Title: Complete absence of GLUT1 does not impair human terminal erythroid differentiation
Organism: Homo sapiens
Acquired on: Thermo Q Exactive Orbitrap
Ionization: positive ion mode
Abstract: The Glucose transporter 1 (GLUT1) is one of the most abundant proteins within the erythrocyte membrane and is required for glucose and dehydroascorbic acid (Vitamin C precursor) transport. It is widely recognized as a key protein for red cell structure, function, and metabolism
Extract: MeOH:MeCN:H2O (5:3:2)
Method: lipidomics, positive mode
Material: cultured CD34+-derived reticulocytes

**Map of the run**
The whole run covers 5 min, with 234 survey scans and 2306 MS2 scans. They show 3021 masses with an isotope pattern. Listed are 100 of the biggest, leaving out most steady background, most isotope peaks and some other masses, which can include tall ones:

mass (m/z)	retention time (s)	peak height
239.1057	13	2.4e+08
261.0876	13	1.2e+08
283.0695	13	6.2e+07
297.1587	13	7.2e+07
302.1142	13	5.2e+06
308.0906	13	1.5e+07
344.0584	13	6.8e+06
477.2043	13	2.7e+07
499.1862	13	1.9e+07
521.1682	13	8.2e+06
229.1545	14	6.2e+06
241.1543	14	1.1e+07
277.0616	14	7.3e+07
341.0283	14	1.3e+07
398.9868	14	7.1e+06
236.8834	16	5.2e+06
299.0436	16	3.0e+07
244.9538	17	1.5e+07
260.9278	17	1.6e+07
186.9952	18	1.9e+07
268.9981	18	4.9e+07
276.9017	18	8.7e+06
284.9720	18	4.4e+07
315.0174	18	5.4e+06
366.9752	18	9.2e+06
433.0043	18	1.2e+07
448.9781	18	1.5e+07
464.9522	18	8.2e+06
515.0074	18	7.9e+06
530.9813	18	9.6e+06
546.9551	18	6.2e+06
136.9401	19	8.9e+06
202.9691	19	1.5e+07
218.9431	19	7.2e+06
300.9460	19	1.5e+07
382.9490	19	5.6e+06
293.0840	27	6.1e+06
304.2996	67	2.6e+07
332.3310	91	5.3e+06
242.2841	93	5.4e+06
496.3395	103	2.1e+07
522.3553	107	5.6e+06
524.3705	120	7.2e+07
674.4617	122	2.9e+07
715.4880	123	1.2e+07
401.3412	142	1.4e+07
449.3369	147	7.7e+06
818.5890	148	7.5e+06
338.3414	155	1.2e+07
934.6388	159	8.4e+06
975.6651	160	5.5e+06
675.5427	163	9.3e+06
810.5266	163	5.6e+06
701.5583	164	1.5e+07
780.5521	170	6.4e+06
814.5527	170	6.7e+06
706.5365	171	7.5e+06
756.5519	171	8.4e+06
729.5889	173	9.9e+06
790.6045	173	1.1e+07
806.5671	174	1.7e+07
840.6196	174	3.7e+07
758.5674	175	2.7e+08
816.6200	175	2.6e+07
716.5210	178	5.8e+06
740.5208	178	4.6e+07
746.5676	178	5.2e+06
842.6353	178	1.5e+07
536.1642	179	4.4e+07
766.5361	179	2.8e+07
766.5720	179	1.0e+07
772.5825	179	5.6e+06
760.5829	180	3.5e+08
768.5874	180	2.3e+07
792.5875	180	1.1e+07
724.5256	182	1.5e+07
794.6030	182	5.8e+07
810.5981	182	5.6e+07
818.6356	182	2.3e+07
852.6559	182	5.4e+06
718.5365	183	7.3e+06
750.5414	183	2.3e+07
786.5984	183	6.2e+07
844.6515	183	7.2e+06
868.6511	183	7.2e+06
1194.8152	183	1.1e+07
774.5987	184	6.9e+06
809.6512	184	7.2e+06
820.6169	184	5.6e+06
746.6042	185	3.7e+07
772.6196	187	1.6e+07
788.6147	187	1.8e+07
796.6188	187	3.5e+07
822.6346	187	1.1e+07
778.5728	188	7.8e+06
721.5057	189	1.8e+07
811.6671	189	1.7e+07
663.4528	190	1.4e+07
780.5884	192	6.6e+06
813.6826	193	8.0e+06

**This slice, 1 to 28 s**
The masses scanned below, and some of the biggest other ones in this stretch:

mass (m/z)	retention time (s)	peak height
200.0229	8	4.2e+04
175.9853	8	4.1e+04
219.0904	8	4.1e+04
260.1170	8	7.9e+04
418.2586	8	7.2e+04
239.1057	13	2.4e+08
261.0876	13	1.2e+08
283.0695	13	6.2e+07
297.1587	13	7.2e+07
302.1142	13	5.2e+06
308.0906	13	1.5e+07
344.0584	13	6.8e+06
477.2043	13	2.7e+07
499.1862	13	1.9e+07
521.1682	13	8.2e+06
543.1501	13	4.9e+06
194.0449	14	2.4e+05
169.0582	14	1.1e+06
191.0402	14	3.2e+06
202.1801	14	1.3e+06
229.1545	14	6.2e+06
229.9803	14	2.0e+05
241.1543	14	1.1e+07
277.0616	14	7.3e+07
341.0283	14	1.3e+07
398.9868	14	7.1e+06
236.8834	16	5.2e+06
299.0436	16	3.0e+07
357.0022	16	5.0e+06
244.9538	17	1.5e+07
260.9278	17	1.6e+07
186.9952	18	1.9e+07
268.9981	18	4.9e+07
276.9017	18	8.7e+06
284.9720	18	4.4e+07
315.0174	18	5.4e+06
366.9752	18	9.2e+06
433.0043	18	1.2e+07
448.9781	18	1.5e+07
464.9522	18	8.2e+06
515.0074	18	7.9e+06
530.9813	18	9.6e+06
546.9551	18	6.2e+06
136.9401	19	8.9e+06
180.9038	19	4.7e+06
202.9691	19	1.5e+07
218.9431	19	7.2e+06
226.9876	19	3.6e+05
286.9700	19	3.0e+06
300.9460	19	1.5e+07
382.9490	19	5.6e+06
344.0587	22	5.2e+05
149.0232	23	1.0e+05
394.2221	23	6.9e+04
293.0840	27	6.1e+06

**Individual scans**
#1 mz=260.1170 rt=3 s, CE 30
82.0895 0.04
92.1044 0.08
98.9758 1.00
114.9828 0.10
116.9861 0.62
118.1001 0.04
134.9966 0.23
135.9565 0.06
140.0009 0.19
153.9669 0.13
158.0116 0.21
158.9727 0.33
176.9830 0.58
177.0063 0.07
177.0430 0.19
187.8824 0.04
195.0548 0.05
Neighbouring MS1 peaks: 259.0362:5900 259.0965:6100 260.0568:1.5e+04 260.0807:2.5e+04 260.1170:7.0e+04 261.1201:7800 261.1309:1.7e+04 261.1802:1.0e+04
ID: Likely calcium adduct ion: CaC10H22NO4+. (p = 0.93)

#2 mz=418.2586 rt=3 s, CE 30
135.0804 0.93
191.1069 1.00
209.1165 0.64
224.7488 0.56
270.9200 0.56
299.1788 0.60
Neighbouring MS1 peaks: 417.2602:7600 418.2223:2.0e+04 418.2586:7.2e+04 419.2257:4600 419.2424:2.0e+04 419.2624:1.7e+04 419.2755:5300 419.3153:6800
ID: Composition C24H36NO5+; not identified further. This scan alone may not settle the call.

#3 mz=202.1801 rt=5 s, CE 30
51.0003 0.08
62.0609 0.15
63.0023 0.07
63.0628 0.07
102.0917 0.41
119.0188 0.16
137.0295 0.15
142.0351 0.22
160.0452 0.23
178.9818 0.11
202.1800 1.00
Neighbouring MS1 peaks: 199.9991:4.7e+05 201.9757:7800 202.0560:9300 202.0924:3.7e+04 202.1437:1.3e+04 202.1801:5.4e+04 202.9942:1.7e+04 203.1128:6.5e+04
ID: [M+H]+ of C11H23NO2; probably 4-Hydroxy-1-(2-hydroxyethyl)-2,2,6,6-tetramethylpiperidine, CC1(C)CC(O)CC(C)(C)N1CCO or a near isomer. The spectrum may be mixed.

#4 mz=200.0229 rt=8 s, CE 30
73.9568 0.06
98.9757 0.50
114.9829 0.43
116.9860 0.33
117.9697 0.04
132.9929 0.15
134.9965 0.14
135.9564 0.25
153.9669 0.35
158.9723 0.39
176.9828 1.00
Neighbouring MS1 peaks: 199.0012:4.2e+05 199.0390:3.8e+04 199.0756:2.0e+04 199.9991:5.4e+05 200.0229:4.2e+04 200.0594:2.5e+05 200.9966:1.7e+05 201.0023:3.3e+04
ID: Reads as inorganic or metal-containing ion. (p = 0.80) The spectrum may be mixed.

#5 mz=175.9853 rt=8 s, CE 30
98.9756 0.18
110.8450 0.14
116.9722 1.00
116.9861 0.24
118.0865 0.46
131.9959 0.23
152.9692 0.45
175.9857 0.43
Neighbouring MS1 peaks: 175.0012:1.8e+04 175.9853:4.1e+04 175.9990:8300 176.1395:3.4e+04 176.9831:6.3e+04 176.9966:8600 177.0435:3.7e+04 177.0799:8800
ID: Reads as inorganic or metal-containing ion. (p = 0.80) The spectrum may be mixed.

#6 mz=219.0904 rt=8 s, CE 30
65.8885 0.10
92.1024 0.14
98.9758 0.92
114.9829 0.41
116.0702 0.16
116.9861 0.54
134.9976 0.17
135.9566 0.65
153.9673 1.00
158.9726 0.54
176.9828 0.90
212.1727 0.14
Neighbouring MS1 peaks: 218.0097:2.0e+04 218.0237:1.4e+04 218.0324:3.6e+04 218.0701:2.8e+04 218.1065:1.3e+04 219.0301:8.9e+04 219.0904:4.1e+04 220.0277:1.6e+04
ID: Reads as inorganic or metal-containing ion. (p = 0.80) The spectrum may be mixed.

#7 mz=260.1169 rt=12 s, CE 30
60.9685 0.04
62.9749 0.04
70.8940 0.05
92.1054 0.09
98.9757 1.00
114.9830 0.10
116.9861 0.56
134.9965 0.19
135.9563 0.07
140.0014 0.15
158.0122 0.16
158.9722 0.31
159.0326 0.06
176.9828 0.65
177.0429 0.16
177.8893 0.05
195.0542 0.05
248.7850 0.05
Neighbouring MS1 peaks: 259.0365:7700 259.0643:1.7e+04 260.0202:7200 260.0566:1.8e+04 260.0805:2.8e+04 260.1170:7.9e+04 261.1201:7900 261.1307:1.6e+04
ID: Likely calcium adduct ion: CaC10H22NO4+. (p = 0.93)

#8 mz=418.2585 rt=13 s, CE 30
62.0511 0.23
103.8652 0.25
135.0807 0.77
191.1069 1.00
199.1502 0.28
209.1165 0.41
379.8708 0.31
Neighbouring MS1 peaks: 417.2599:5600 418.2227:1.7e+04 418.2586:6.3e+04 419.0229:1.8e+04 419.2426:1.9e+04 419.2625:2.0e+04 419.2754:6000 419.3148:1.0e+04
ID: Composition C24H36NO5+; not identified further. (p = 0.97). Class: Benzene and substituted derivatives. This scan alone may not settle the call.
Assigned peaks:
135.0807 C9H11O+
191.1069 C12H15O2+

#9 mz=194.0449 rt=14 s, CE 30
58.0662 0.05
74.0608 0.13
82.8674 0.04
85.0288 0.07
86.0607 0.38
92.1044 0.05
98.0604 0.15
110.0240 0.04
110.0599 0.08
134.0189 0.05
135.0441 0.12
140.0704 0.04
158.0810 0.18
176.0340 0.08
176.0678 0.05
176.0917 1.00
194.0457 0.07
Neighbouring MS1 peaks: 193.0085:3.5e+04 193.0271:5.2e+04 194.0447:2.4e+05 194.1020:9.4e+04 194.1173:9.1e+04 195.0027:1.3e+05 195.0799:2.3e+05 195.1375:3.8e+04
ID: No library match. Formula: undetermined. Low-mass fragments fit 86.0607 C4H8NO+, 85.0288 C4H5O2+, 74.0608 C3H8NO+.

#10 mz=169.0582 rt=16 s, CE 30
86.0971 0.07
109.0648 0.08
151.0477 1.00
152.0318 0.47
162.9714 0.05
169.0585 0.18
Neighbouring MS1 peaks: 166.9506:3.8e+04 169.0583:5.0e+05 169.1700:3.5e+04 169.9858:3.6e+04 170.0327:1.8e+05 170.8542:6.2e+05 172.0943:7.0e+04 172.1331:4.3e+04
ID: [M+Na]+ of C5H10N2O3; a weak lead is Glutamine, NC(=O)CCC(N)C(=O)O or something close to it. (p = 0.62).
Assigned peaks:
151.0477 C5H8N2NaO2+ (loss of H2O)
152.0318 C5H7NNaO3+ (loss of NH3)
169.0585 C5H10N2NaO3+ precursor
Candidates for C5H10N2O3 [M+Na]+, with the chance of each:
Glutamine, NC(=O)CCC(N)C(=O)O (48%)
none of these (52%)

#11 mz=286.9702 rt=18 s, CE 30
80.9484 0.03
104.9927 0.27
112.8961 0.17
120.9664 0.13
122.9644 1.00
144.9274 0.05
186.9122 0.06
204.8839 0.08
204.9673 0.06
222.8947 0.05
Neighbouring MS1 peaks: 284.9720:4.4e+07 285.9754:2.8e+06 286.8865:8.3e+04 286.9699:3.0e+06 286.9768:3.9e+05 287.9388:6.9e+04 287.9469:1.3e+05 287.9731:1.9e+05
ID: Reads as inorganic or metal-containing ion. (p = 0.80)

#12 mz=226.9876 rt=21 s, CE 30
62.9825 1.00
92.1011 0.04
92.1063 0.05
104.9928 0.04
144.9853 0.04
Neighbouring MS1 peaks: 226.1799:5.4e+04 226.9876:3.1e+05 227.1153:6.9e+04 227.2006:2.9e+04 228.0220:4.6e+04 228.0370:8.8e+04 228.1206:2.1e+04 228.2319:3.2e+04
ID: Reads as inorganic or metal-containing ion. (p = 0.80)

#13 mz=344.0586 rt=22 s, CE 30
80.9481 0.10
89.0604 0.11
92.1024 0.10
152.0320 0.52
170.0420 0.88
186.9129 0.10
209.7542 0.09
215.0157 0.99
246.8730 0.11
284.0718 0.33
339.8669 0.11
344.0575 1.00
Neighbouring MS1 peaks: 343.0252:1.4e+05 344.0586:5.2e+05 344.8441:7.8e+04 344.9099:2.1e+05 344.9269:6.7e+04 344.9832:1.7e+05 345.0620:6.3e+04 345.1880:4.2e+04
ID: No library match. Formula: undetermined. Precursor loses C5H7NO3 to 215.0157. Low-mass fragments fit 89.0604 C4H9O2+.

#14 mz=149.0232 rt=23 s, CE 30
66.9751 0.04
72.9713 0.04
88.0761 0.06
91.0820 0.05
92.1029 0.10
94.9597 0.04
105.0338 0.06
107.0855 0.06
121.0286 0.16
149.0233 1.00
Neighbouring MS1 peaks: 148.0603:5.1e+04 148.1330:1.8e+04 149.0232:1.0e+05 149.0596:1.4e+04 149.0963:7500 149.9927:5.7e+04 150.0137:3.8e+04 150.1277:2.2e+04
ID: Composition C8H5O3+; not identified further.

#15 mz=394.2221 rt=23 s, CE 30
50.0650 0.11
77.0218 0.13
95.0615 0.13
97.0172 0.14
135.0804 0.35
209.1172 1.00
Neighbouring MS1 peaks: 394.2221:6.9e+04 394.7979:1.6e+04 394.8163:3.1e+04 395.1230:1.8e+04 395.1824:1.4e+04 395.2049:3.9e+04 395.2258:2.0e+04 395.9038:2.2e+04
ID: Likely Bisphenol A bis(2,3-dihydroxypropyl) ether, CC(C)(c1ccc(OCC(O)CO)cc1)c1ccc(OCC(O)CO)cc1 (C21H28O6, [M+NH4]+). (p = 0.84).
Assigned peaks:
135.0804 C9H11O+
209.1172 C12H17O3+ (piece *C(C)(C)c1ccc(OCC(O)CO)cc1)
Candidates for C21H28O6 [M+NH4]+, with the chance of each:
Bisphenol A bis(2,3-dihydroxypropyl) ether, CC(C)(c1ccc(OCC(O)CO)cc1)c1ccc(OCC(O)CO)cc1 (84%)
none of these (16%)

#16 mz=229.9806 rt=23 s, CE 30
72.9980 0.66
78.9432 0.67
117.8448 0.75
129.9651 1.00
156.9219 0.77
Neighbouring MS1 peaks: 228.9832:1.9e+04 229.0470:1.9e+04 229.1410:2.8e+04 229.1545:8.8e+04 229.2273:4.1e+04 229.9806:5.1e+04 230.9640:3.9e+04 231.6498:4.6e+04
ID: Reads as inorganic or metal-containing ion. (p = 0.65)

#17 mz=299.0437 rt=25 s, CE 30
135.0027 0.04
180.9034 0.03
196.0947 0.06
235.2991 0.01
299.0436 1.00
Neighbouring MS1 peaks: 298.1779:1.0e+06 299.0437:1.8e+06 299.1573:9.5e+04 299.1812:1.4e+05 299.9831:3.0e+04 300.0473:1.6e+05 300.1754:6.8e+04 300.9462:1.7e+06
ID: Tentative composition C8H17KN2NaO4S+. Another ion of the same compound would help confirm this.

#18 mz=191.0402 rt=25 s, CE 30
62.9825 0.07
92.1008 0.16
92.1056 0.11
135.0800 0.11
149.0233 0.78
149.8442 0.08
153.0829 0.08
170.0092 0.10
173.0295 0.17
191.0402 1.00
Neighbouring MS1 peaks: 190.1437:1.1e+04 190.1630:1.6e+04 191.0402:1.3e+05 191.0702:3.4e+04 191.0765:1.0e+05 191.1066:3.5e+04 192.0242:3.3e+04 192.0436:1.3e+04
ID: Elutes with scan 10, and together they fit one molecule, C5H10N2O3, as [M+Na]+ there and [M+2Na-H]+ here. From this scan alone: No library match. Formula: undetermined. The spectrum may be mixed.

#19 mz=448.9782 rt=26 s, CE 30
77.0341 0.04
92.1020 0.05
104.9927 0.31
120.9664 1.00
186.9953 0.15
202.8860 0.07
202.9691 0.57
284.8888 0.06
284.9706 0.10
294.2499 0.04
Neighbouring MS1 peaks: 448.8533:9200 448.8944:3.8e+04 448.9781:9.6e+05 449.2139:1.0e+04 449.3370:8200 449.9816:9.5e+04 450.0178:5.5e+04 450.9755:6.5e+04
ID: Reads as inorganic or metal-containing ion. (p = 0.80)

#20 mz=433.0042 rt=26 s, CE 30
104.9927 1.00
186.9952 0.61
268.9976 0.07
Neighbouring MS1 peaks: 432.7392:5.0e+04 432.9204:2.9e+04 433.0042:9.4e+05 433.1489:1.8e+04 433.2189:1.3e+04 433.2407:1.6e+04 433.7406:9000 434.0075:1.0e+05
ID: Likely salt cluster ion: C10H15O10Na6+. (p = 0.87)

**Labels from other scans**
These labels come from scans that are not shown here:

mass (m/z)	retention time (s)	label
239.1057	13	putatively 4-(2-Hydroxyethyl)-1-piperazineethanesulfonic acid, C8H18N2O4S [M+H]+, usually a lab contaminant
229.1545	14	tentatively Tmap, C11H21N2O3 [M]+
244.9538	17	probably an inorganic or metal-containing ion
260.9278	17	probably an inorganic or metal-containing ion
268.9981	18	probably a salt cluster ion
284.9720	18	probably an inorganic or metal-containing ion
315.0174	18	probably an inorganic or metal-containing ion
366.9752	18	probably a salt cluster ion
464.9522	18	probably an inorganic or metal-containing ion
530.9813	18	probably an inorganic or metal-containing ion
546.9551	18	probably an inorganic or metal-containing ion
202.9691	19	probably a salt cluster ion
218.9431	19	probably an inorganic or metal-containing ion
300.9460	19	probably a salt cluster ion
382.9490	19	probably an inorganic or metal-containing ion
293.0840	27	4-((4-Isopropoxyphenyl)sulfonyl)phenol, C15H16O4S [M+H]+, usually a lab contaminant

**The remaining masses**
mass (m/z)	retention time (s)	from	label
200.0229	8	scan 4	probably an inorganic or metal-containing ion
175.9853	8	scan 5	probably an inorganic or metal-containing ion
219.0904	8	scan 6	probably an inorganic or metal-containing ion
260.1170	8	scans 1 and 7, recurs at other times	probably a calcium adduct ion (perhaps background, or a peak's tail)
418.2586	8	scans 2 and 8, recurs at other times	probably C24H36NO5+ (perhaps background, or a peak's tail)
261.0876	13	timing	probably [M+Na]+ of the molecule that gives 239.1057 (C8H18N2O4S), usually a lab contaminant
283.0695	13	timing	probably [M+2Na-H]+ of the molecule that gives 239.1057 (C8H18N2O4S), usually a lab contaminant
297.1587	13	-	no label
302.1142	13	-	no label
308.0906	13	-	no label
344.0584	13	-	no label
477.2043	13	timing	probably [2M+H]+ of the molecule that gives 239.1057 (C8H18N2O4S), usually a lab contaminant
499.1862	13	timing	probably [2M+Na]+ of the molecule that gives 239.1057 (C8H18N2O4S), usually a lab contaminant
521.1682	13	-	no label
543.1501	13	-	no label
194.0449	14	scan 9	no label
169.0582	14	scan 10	tentatively Glutamine or an isomer, C5H10N2O3 [M+Na]+
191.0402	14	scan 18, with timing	probably [M+2Na-H]+ of the molecule that gives 169.0582 (tentatively Glutamine or an isomer)
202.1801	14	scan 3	likely 4-Hydroxy-1-(2-hydroxyethyl)-2,2,6,6-tetramethylpiperidine or an isomer, C11H23NO2 [M+H]+ (the spectrum may be mixed), usually a lab contaminant
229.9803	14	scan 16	probably an inorganic or metal-containing ion
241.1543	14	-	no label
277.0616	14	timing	probably [M+K]+ of the molecule that gives 239.1057 (C8H18N2O4S), usually a lab contaminant
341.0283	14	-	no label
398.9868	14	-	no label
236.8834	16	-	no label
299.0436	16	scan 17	tentatively C8H17KN2NaO4S+
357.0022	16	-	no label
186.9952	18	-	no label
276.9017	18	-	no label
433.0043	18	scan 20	probably a salt cluster ion
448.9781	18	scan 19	probably an inorganic or metal-containing ion
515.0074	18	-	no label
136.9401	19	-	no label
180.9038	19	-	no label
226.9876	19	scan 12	probably an inorganic or metal-containing ion
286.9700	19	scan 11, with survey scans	probably an isotope peak of 284.9720
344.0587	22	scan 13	no label
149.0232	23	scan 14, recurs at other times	probably C8H5O3+ (perhaps background, or a peak's tail)
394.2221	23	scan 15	likely Bisphenol A bis(2,3-dihydroxypropyl) ether, C21H28O6 [M+NH4]+, usually a lab contaminant

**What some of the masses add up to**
- At 13 s, 6 masses probably come from one molecule, putatively 4-(2-Hydroxyethyl)-1-piperazineethanesulfonic acid (C8H18N2O4S), usually a lab contaminant: 239.1057 [M+H]+, 261.0876 [M+Na]+, 277.0616 [M+K]+, 283.0695 [M+2Na-H]+, 477.2043 [2M+H]+ and 499.1862 [2M+Na]+.
- At 14 s, 2 masses probably come from one molecule, tentatively Glutamine or an isomer (C5H10N2O3): 169.0582 [M+Na]+ and 191.0402 [M+2Na-H]+.